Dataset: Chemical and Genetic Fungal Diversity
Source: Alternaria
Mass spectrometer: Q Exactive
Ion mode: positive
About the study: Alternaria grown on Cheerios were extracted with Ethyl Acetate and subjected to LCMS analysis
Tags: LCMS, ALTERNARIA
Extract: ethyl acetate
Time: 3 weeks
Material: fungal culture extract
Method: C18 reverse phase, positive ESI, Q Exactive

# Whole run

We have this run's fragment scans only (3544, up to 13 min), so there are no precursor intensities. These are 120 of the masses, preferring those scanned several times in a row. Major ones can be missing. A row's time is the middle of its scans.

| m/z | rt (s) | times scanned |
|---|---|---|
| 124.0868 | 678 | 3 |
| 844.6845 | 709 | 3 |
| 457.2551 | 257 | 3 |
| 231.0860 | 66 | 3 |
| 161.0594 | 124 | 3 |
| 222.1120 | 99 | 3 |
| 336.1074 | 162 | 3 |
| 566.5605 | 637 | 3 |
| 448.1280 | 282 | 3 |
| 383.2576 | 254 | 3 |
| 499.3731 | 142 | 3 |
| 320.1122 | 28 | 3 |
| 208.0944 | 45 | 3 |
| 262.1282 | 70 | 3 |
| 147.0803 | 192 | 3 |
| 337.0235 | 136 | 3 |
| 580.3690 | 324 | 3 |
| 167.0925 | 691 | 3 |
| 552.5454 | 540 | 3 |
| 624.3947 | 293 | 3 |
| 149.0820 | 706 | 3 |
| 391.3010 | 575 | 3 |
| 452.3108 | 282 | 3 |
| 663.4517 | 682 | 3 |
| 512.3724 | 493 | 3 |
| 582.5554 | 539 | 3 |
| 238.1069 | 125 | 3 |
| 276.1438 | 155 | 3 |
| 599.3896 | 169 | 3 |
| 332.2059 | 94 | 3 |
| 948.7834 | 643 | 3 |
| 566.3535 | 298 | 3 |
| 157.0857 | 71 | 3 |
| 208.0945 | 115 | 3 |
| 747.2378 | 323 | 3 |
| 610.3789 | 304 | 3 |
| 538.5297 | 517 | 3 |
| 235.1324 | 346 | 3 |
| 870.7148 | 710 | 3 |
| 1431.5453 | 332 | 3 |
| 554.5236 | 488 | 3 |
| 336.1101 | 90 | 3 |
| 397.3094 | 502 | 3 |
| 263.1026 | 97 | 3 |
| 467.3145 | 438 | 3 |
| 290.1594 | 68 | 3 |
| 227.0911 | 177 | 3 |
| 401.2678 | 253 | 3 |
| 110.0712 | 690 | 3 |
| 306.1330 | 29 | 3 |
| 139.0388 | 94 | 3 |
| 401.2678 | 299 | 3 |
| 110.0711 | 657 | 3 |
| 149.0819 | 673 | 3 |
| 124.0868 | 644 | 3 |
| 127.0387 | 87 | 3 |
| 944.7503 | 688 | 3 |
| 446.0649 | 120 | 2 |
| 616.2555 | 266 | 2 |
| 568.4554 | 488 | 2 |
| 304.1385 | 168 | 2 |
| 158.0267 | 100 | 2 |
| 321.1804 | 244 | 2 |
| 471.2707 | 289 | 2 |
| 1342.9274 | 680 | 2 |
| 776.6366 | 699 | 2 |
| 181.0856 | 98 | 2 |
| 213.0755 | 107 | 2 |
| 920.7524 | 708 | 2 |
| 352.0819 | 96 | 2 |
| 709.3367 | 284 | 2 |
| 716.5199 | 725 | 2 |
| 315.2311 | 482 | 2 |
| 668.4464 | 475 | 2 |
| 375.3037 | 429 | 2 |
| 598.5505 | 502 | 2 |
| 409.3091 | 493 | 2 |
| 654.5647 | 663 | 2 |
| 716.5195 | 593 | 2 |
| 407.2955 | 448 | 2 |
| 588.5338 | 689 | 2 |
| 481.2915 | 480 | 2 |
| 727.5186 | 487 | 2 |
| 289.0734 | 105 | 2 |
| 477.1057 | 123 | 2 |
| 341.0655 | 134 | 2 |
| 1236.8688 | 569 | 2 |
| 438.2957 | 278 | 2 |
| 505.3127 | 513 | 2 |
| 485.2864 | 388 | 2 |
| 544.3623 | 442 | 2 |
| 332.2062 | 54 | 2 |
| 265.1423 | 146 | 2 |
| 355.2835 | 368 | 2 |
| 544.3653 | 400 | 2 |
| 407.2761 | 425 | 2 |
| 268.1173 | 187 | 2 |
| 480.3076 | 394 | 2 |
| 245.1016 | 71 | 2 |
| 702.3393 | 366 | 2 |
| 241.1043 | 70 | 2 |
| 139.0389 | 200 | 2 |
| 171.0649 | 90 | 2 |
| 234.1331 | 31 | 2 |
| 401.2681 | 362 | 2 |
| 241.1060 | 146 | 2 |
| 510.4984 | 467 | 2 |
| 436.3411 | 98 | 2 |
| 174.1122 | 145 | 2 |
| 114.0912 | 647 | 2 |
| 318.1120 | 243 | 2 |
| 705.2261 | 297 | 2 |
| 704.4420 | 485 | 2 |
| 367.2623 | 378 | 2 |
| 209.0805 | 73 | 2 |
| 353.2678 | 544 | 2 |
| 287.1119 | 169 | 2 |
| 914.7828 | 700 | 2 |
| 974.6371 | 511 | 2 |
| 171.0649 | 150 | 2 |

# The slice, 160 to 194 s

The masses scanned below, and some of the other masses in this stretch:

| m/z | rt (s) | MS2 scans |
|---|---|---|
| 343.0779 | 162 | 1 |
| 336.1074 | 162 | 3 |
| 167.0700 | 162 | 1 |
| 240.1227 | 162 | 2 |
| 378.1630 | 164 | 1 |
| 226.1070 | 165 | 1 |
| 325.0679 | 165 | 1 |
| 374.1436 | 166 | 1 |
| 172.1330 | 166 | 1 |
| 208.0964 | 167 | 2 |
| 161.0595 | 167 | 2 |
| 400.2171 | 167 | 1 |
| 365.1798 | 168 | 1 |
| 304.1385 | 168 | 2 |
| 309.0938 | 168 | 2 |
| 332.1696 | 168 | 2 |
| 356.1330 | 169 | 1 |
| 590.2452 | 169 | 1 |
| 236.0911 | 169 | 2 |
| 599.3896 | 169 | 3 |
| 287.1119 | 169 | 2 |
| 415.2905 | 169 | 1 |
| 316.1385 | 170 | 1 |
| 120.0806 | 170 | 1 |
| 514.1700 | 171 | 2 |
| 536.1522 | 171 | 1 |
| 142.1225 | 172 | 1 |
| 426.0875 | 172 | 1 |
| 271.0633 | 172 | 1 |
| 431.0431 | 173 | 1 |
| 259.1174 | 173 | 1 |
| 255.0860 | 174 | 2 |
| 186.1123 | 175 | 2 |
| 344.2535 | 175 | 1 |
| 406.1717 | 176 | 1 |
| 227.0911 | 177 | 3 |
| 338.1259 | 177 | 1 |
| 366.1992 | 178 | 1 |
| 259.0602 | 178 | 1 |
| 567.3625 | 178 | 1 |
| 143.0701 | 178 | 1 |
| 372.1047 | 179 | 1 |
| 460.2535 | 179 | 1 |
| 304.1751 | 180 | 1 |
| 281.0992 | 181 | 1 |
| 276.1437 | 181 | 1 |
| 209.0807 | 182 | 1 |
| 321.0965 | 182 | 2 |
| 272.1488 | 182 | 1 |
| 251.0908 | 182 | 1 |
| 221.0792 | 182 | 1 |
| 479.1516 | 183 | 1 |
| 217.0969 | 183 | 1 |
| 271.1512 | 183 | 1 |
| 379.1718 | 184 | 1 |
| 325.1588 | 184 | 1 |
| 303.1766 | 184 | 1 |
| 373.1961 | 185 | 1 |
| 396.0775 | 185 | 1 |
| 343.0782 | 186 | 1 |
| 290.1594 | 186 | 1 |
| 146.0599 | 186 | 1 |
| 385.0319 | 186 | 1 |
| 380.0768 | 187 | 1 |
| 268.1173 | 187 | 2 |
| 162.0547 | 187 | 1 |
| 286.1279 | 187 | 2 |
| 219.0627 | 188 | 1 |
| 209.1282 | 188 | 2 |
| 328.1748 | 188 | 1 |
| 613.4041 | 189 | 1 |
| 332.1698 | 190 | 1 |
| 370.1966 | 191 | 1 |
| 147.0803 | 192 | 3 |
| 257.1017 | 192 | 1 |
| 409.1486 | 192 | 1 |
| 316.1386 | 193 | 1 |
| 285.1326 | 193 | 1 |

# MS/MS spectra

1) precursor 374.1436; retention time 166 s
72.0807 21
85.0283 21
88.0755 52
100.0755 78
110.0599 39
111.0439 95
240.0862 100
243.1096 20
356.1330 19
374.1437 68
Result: Likely formula C16H23NO9 ([M+H]+, ion C16H24NO9+). Estimated probability 0.82.
Fragment ions:
- 374.1437: precursor
- 356.1330: C16H22NO8+ loss of H2O
- 243.1096: C11H17NO5+•
- 240.0862: C11H14NO5+ loss of C5H10O4
- 111.0439: C6H7O2+
- 110.0599: C6H8NO+
- 100.0755: C5H10NO+
- 88.0755: C4H10NO+
- 85.0283: C4H5O2+
- 72.0807: C4H10N+

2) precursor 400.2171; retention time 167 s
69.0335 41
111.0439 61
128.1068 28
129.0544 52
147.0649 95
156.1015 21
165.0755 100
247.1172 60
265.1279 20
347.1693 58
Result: Composition C16H34NO10+; not identified further. Estimated probability 1.00.
Fragment ions:
- 347.1693: C16H27O8+ loss of 2 H2O + NH3
- 265.1279: C11H21O7+ loss of C5H13NO3
- 165.0755: C6H13O5+
- 156.1015: C8H14NO2+
- 147.0649: C6H11O4+
- 129.0544: C6H9O3+
- 111.0439: C6H7O2+
- 69.0335: C4H5O+

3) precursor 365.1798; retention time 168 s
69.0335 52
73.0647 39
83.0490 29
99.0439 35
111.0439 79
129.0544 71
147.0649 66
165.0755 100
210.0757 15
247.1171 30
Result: Best formula C16H28O9 as [M+H]+; not identified further.
Fragment ions:
- 247.1171: C11H19O6+ loss of C5H10O3
- 165.0755: C6H13O5+
- 147.0649: C6H11O4+
- 129.0544: C6H9O3+
- 111.0439: C6H7O2+
- 99.0439: C5H7O2+
- 83.0490: C5H7O+
- 73.0647: C4H9O+
- 69.0335: C4H5O+

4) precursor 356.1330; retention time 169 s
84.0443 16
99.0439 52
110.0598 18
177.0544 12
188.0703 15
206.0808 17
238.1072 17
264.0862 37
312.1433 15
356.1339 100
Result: Composition C16H22NO8+; not identified further. Estimated probability 0.96.
Fragment ions:
- 356.1339: precursor
- 312.1433: C15H22NO6+ loss of CO2
- 264.0862: C13H14NO5+ loss of C3H8O3
- 238.1072: C12H16NO4+ loss of C4H6O4
- 206.0808: C11H12NO3+ loss of C5H10O5
- 188.0703: C11H10NO2+ loss of C5H12O6
- 177.0544: C10H9O3+ loss of C6H13NO5
- 110.0598: C6H8NO+
- 99.0439: C5H7O2+
- 84.0443: C4H6NO+

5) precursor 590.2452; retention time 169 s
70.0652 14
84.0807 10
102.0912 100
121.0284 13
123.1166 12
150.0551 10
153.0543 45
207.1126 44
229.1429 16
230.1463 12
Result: Likely formula C13H18O7 ([2M+NH4]+, ion C26H40NO14+). Another ion of the same compound would help confirm this. Estimated probability 0.73.
Fragment ions:
- 229.1429: C12H21O4+
- 153.0543: C8H9O3+
- 150.0551: C8H8NO2+
- 123.1166: C9H15+
- 121.0284: C7H5O2+
- 102.0912: C5H12NO+
- 84.0807: C5H10N+
- 70.0652: C4H8N+

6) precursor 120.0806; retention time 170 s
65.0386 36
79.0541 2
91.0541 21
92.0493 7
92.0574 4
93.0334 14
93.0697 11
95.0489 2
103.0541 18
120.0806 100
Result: Composition C8H10N+; not identified further. Estimated probability 1.00.
Fragment ions:
- 120.0806: precursor
- 103.0541: C8H7+ loss of NH3
- 93.0697: C7H9+ loss of HCN
- 92.0493: C6H6N+ loss of C2H4
- 91.0541: C7H7+ loss of CH3N
- 79.0541: C6H7+ loss of C2H3N
- 65.0386: C5H5+ loss of C3H5N

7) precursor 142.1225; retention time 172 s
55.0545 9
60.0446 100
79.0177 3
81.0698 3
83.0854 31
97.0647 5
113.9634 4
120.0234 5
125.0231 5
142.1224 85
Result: Likely formula C8H15NO ([M+H]+, ion C8H16NO+). Estimated probability 0.93.
Candidates for C8H15NO [M+H]+, with the chance of each:
- N-Cyclohexylacetamide, CC(=O)NC1CCCCC1, p=0.47
- not listed, p=0.53
Fragment ions:
- 142.1224: precursor
- 97.0647: C6H9O+ loss of C2H7N
- 83.0854: C6H11+ loss of C2H5NO
- 60.0446: C2H6NO+ loss of C6H10
- 55.0545: C4H7+ loss of C4H9NO

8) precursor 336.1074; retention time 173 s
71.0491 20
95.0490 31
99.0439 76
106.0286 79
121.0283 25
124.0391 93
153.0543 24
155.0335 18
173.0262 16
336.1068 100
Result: Tentative composition C16H18NO7+. Estimated probability 0.74.
Fragment ions:
- 336.1068: precursor
- 155.0335: C7H7O4+ loss of C9H11NO3
- 153.0543: C8H9O3+ loss of C8H9NO4
- 124.0391: C6H6NO2+
- 121.0283: C7H5O2+
- 106.0286: C6H4NO+
- 99.0439: C5H7O2+
- 95.0490: C6H7O+
- 71.0491: C4H7O+

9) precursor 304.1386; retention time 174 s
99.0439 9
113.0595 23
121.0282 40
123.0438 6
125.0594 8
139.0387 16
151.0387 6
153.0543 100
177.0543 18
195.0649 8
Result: Appears at about the same time as scan 5, and together they fit one molecule, C13H18O7, as [2M+NH4]+ there and [M+NH4]+ here. That would make the ion C13H22NO7+.
Fragment ions:
- 195.0649: C10H11O4+
- 177.0543: C10H9O3+
- 153.0543: C8H9O3+ loss of C5H13NO4
- 151.0387: C8H7O3+
- 139.0387: C7H7O3+ loss of C6H15NO4
- 125.0594: C7H9O2+ loss of C6H13NO5
- 123.0438: C7H7O2+ loss of C6H15NO5
- 121.0282: C7H5O2+
- 113.0595: C6H9O2+ loss of C7H13NO5
- 99.0439: C5H7O2+

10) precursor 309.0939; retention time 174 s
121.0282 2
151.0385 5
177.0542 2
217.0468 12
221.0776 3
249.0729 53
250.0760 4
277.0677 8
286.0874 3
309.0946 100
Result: Likely formula C13H18O7 ([M+Na]+, ion C13H18NaO7+). Estimated probability 0.98.
Fragment ions:
- 309.0946: precursor
- 277.0677: C12H14NaO6+ loss of CH4O
- 249.0729: C11H14NaO5+ loss of C2H4O2
- 221.0776: C10H14NaO4+ loss of C3H4O3
- 217.0468: C10H10NaO4+ loss of C3H8O3
- 177.0542: C10H9O3+
- 151.0385: C8H7O3+ loss of C5H11NaO4
- 121.0282: C7H5O2+ loss of C6H13NaO5

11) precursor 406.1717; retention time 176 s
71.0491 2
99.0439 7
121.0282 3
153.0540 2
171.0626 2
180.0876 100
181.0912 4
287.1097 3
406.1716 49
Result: Small ions: 99.0439 C5H7O2+.

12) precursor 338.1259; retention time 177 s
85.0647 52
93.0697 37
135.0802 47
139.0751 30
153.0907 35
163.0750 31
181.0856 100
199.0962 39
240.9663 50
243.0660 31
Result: Likely formula C13H20O7S ([M+NH4]+, ion C13H24NO7S+). Estimated probability 0.96.
Fragment ions:
- 199.0962: C10H15O4+ loss of C3H9NO3S
- 181.0856: C10H13O3+
- 163.0750: C10H11O2+
- 153.0907: C9H13O2+ loss of C4H11NO5S
- 139.0751: C8H11O2+ loss of C5H13NO5S
- 135.0802: C9H11O+
- 93.0697: C7H9+
- 85.0647: C5H9O+

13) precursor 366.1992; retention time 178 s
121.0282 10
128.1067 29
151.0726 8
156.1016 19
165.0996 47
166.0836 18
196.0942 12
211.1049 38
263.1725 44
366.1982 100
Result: Likely formula C16H29N3O5 ([M+Na]+, ion C16H29N3NaO5+). Estimated probability 0.96.
Fragment ions:
- 366.1982: precursor
- 263.1725: C13H24N2NaO2+ loss of C3H5NO3
- 211.1049: C8H16N2NaO3+ loss of C8H13NO2
- 196.0942: C8H15NNaO3+ loss of C8H14N2O2
- 166.0836: C7H13NNaO2+
- 165.0996: C7H14N2NaO+
- 156.1016: C8H14NO2+
- 151.0726: C7H12NaO2+
- 128.1067: C7H14NO+
- 121.0282: C7H5O2+

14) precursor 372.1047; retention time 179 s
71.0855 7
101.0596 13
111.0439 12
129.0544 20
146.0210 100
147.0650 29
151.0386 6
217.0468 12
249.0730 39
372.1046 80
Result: Likely formula C17H19NO7 ([M+Na]+, ion C17H19NNaO7+). Another ion of the same compound would help confirm this. Estimated probability 0.83.
Fragment ions:
- 372.1046: precursor
- 249.0730: C11H14NaO5+ loss of C6H5NO2
- 217.0468: C10H10NaO4+ loss of C7H9NO3
- 151.0386: C8H7O3+
- 147.0650: C6H11O4+
- 146.0210: C6H5NNaO2+
- 129.0544: C6H9O3+
- 111.0439: C6H7O2+
- 101.0596: C5H9O2+
- 71.0855: C5H11+

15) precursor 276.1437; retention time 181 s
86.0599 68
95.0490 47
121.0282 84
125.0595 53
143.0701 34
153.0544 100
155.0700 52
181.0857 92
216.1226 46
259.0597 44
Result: Tentative composition C12H22NO6+. Another ion of the same compound would help confirm this. Estimated probability 0.54.
Fragment ions:
- 216.1226: C10H18NO4+ loss of C2H4O2
- 181.0857: C10H13O3+
- 155.0700: C8H11O3+ loss of C4H11NO3
- 143.0701: C7H11O3+ loss of C5H11NO3
- 125.0595: C7H9O2+ loss of C5H13NO4
- 121.0282: C7H5O2+
- 95.0490: C6H7O+ loss of C6H15NO5

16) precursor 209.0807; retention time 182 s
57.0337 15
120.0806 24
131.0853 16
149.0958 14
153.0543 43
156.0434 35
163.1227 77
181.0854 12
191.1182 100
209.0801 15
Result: Neutral losses: CO to 181.0854. Small ions: 153.0543 C8H9O3+, 149.0958 C10H13O+, 131.0853 C10H11+, 57.0337 C3H5O+.

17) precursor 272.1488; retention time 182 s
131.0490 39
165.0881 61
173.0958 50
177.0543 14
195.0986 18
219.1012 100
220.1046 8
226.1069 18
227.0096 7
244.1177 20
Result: Composition C13H22NO5+; not identified further. Estimated probability 0.93.
Fragment ions:
- 244.1177: C11H18NO5+ loss of C2H4
- 226.1069: C11H16NO4+ loss of C2H6O
- 219.1012: C13H15O3+ loss of 2 H2O + NH3
- 177.0543: C10H9O3+
- 173.0958: C12H13O+
- 131.0490: C9H7O+

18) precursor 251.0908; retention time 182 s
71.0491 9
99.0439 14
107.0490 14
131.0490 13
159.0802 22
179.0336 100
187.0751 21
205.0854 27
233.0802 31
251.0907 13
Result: Composition C13H15O5+; not identified further. Estimated probability 1.00.
Fragment ions:
- 251.0907: precursor
- 233.0802: C13H13O4+ loss of H2O
- 205.0854: C12H13O3+ loss of CH2O2
- 187.0751: C12H11O2+ loss of CH2O2 + H2O
- 179.0336: C9H7O4+ loss of C4H8O
- 159.0802: C11H11O+ loss of C2H4O4
- 131.0490: C9H7O+ loss of C4H8O4
- 107.0490: C7H7O+ loss of C6H8O4
- 99.0439: C5H7O2+ loss of C8H8O3
- 71.0491: C4H7O+ loss of C9H8O4

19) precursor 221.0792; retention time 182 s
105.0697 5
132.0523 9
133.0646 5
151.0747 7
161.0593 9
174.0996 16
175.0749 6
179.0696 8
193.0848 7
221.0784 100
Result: Neutral losses: CO to 193.0848, C2H2O to 179.0696, CH2O2 to 175.0749, C2H4O2 to 161.0593. Small ions: 105.0697 C8H9+.

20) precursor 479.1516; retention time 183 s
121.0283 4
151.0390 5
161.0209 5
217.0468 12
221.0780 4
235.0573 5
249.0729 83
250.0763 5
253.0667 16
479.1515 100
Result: Likely formula C21H28O11 ([M+Na]+, ion C21H28NaO11+). Estimated probability 0.99.
Fragment ions:
- 479.1515: precursor
- 249.0729: C11H14NaO5+
- 235.0573: C10H12NaO5+
- 221.0780: C10H14NaO4+
- 217.0468: C10H10NaO4+
- 161.0209: C7H6NaO3+
- 151.0390: C8H7O3+
- 121.0283: C7H5O2+

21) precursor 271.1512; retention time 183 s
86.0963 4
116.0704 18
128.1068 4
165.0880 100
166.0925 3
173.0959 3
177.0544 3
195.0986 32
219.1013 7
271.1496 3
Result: Tentative composition C10H19N6O3+. Another ion of the same compound would help confirm this. Estimated probability 0.85.
Fragment ions:
- 271.1496: precursor
- 195.0986: C7H11N6O+ loss of C3H8O2
- 165.0880: C6H9N6+ loss of C4H10O3
- 116.0704: C5H10NO2+ loss of C5H9N5O

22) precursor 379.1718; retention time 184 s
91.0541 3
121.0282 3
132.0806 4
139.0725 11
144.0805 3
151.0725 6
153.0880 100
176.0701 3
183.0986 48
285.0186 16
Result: Unassigned.

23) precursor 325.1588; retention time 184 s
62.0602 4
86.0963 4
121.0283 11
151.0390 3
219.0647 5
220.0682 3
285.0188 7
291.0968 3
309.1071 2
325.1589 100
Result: Likely COCN(COC)c1nc(N)nc(N(COC)COC)n1 or a close isomer (C11H22N6O4, [M+Na]+). Another ion of the same compound would help confirm this. Estimated probability 0.71.
Fragment ions:
- 325.1589: precursor
- 220.0682: C8H11N3NaO3+ loss of C3H11N3O
- 121.0283: C7H5O2+
- 86.0963: C5H12N+
- 62.0602: C2H8NO+

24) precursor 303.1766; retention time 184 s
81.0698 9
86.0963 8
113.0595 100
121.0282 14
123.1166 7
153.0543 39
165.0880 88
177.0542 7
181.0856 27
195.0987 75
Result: Elutes with scan 23, and together they fit one molecule, C11H22N6O4, as [M+Na]+ there and [M+H]+ here. The ion is then C11H23N6O4+.
Fragment ions:
- 165.0880: C6H9N6+
- 121.0282: C7H5O2+
- 113.0595: C6H9O2+ loss of C5H14N6O2
- 86.0963: C5H12N+
- 81.0698: C6H9+

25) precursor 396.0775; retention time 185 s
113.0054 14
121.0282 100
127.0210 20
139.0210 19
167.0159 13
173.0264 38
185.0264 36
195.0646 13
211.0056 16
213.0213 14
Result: Likely calcium adduct ion: CaC16H22NO6S+. Estimated probability 0.54.

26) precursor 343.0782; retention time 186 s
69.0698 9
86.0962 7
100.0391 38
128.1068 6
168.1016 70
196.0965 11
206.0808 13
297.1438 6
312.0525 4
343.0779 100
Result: Small ions: 128.1068 C7H14NO+, 100.0391 C4H6NO2+, 86.0962 C5H12N+, 69.0698 C5H9+. Ranked ion formulas (unconfirmed): C14H19N2O4S2+ 0.09.

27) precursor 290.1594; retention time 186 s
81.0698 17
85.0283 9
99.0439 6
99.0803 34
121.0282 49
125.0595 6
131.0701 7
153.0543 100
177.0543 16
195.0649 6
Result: Tentative composition C13H24NO6+. Estimated probability 0.66.
Fragment ions:
- 195.0649: C10H11O4+
- 177.0543: C10H9O3+
- 153.0543: C8H9O3+
- 131.0701: C6H11O3+ loss of C7H13NO3
- 125.0595: C7H9O2+ loss of C6H15NO4
- 121.0282: C7H5O2+
- 99.0803: C6H11O+ loss of C7H13NO5
- 99.0439: C5H7O2+ loss of C8H17NO4
- 85.0283: C4H5O2+
- 81.0698: C6H9+

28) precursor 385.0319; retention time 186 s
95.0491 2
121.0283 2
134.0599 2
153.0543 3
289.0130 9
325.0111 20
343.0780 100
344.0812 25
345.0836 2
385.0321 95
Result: Tentative composition C14H16Cl2N2NaO5+. Another ion of the same compound would help confirm this. Much of the strong signal is not assigned to this ion.

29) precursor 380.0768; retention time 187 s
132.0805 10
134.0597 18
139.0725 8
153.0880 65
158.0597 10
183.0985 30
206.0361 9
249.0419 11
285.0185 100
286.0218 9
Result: Likely formula C14H16Cl2N2O5 ([M+NH4]+, ion C14H20Cl2N3O5+). Estimated probability 0.75.
Candidates for C14H16Cl2N2O5 [M+NH4]+, with the chance of each:
- CC(=O)OCC(NC(=O)C(Cl)Cl)C(O)c1ccc(C(N)=O)cc1 (in silico), p=0.13
- CC(=O)OCC(NC(=O)C(Cl)Cl)C(O)c1ccc(NC=O)cc1 (in silico), p=0.03
- not listed, p=0.84
Fragment ions:
- 285.0185: C12H11Cl2N2O2+
- 249.0419: C12H10ClN2O2+
- 206.0361: C11H9ClNO+
- 158.0597: C10H8NO+
- 134.0597: C8H8NO+
- 132.0805: C9H10N+

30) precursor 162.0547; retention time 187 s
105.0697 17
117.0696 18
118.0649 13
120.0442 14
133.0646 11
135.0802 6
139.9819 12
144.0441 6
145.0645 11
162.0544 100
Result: Tentative composition C9H8NO2+.

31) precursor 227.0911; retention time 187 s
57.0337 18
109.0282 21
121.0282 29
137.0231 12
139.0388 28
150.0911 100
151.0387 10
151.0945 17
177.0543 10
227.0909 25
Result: Likely formula C11H14O5 ([M+H]+, ion C11H15O5+). Estimated probability 0.78.
Fragment ions:
- 227.0909: precursor
- 177.0543: C10H9O3+
- 151.0387: C8H7O3+ loss of C3H8O2
- 139.0388: C7H7O3+ loss of C4H8O2
- 137.0231: C7H5O3+ loss of C4H10O2
- 121.0282: C7H5O2+ loss of C4H10O3
- 109.0282: C6H5O2+ loss of C5H10O3
- 57.0337: C3H5O+ loss of C8H10O4

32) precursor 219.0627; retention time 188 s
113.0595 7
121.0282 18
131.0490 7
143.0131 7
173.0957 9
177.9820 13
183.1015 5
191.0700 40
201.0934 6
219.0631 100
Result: Composition C10H12NaO4+; not identified further. Another ion of the same compound would help confirm this.

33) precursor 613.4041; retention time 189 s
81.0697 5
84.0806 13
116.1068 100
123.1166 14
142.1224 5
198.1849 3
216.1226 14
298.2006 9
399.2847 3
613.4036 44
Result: Likely formula C32H56N2O9 ([M+H]+, ion C32H57N2O9+). Estimated probability 0.78.
Fragment ions:
- 613.4036: precursor
- 298.2006: C16H28NO4+
- 216.1226: C10H18NO4+
- 142.1224: C8H16NO+
- 123.1166: C9H15+
- 116.1068: C6H14NO+
- 84.0806: C5H10N+
- 81.0697: C6H9+

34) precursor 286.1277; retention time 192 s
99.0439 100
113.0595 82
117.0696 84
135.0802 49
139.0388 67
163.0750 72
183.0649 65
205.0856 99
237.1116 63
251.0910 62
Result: Tentative composition C13H20NO6+. Estimated probability 0.83.
Candidates for C13H16O6 [M+NH4]+, with the chance of each:
- COc1cc(O)c2c(c1C)C(C)C(O)(CO)OC2=O, p=0.14
- Clearanol F, COc1cc(O)c2c(c1C)C(C)(O)C(CO)OC2=O, p=0.04
- not listed, p=0.82
Fragment ions:
- 251.0910: C13H15O5+ loss of H2O + NH3
- 205.0856: C12H13O3+
- 183.0649: C9H11O4+ loss of C4H9NO2
- 163.0750: C10H11O2+ loss of C3H9NO4
- 139.0388: C7H7O3+ loss of C6H13NO3
- 135.0802: C9H11O+ loss of C4H9NO5
- 117.0696: C9H9+ loss of C4H11NO6
- 113.0595: C6H9O2+ loss of C7H11NO4
- 99.0439: C5H7O2+ loss of C8H13NO4

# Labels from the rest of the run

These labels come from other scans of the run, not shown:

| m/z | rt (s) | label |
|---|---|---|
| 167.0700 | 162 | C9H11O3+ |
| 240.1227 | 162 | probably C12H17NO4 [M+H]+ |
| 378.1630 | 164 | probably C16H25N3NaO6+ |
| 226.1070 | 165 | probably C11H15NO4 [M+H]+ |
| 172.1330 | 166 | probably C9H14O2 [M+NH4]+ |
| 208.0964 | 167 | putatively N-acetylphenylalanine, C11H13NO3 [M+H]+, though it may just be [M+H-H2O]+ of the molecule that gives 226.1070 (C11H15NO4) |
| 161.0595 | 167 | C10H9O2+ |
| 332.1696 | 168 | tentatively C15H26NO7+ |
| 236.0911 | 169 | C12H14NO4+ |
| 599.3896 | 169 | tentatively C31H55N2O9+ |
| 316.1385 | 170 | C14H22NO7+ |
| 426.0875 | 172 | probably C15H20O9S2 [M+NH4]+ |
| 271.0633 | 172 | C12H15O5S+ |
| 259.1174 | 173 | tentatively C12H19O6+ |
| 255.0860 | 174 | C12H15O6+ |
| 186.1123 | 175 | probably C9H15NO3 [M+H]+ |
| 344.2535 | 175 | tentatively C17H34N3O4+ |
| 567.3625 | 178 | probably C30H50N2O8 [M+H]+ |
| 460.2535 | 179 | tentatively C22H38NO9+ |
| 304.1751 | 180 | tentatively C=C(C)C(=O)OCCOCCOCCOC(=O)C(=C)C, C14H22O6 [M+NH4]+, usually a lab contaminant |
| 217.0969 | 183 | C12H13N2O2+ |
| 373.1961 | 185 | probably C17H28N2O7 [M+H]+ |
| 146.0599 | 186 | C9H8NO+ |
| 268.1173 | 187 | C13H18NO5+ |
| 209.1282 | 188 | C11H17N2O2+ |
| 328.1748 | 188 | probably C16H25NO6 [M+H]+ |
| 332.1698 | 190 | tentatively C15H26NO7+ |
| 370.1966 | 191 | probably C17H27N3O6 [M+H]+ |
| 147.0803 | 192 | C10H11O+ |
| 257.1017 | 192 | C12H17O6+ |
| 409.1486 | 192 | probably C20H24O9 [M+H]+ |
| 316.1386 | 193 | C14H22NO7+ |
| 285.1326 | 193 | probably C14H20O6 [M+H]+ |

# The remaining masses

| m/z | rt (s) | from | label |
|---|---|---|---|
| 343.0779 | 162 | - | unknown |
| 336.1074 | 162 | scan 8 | tentatively C16H18NO7+ |
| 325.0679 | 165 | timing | probably [M+K]+ of the molecule that gives 304.1385 (C13H18O7) |
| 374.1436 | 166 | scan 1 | probably C16H23NO9 [M+H]+ |
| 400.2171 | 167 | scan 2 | C16H34NO10+ |
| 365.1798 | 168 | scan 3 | probably C16H28O9 [M+H]+ |
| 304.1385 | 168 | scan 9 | probably C13H18O7 [M+NH4]+ |
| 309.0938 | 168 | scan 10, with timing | probably [M+Na]+ of the molecule that gives 304.1385 (C13H18O7) |
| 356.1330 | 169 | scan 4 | C16H22NO8+ |
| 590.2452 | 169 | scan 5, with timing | probably [2M+NH4]+ of the molecule that gives 304.1385 (C13H18O7) |
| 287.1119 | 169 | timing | probably [M+H]+ of the molecule that gives 304.1385 (C13H18O7) |
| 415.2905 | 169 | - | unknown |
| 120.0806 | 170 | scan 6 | C8H10N+ |
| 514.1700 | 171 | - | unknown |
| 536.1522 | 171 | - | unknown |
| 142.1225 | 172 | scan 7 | probably C8H15NO [M+H]+ |
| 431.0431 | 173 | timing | probably [M+Na]+ of the molecule that gives 426.0875 (C15H20O9S2) |
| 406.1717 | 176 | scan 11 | unknown |
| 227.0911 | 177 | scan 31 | probably C11H14O5 [M+H]+ |
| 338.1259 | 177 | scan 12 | probably C13H20O7S [M+NH4]+ |
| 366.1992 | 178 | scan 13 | probably C16H29N3O5 [M+Na]+ |
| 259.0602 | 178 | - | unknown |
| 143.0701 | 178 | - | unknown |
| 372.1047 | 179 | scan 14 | probably C17H19NO7 [M+Na]+ |
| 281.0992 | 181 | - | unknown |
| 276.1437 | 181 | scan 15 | tentatively C12H22NO6+ |
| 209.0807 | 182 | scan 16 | unknown |
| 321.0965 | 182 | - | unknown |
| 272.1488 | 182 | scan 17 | C13H22NO5+ |
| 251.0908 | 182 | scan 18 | C13H15O5+ |
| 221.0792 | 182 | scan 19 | unknown |
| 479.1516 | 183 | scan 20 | probably C21H28O11 [M+Na]+ |
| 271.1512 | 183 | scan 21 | tentatively C10H19N6O3+ |
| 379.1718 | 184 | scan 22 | unknown |
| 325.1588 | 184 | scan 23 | likely COCN(COC)c1nc(N)nc(N(COC)COC)n1 or an isomer, C11H22N6O4 [M+Na]+, usually a lab contaminant |
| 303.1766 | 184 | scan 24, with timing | probably [M+H]+ of the molecule that gives 325.1588 (likely COCN(COC)c1nc(N)nc(N(COC)COC)n1 or an isomer), usually a lab contaminant |
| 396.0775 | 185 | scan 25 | probably a calcium adduct ion |
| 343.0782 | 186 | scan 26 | unknown |
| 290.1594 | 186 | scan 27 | tentatively C13H24NO6+ |
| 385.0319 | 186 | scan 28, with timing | probably [M+Na]+ of the molecule that gives 380.0768 (C14H16Cl2N2O5) |
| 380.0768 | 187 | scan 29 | probably C14H16Cl2N2O5 [M+NH4]+ |
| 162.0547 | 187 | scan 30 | tentatively C9H8NO2+ |
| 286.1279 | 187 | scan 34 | tentatively C13H20NO6+ |
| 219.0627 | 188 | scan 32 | probably C10H12NaO4+ |
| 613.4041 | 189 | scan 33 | probably C32H56N2O9 [M+H]+ |

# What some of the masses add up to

- At 168 s, 5 masses probably come from one molecule, C13H18O7: 304.1385 [M+NH4]+, 287.1119 [M+H]+, 309.0938 [M+Na]+, 325.0679 [M+K]+ and 590.2452 [2M+NH4]+.
- At 172 s, 2 masses probably come from one molecule, C15H20O9S2: 426.0875 [M+NH4]+ and 431.0431 [M+Na]+.
- At 184 s, 2 masses probably come from one molecule, likely COCN(COC)c1nc(N)nc(N(COC)COC)n1 or an isomer (C11H22N6O4), usually a lab contaminant: 325.1588 [M+Na]+ and 303.1766 [M+H]+.
- At 187 s, 2 masses probably come from one molecule, C14H16Cl2N2O5: 380.0768 [M+NH4]+ and 385.0319 [M+Na]+.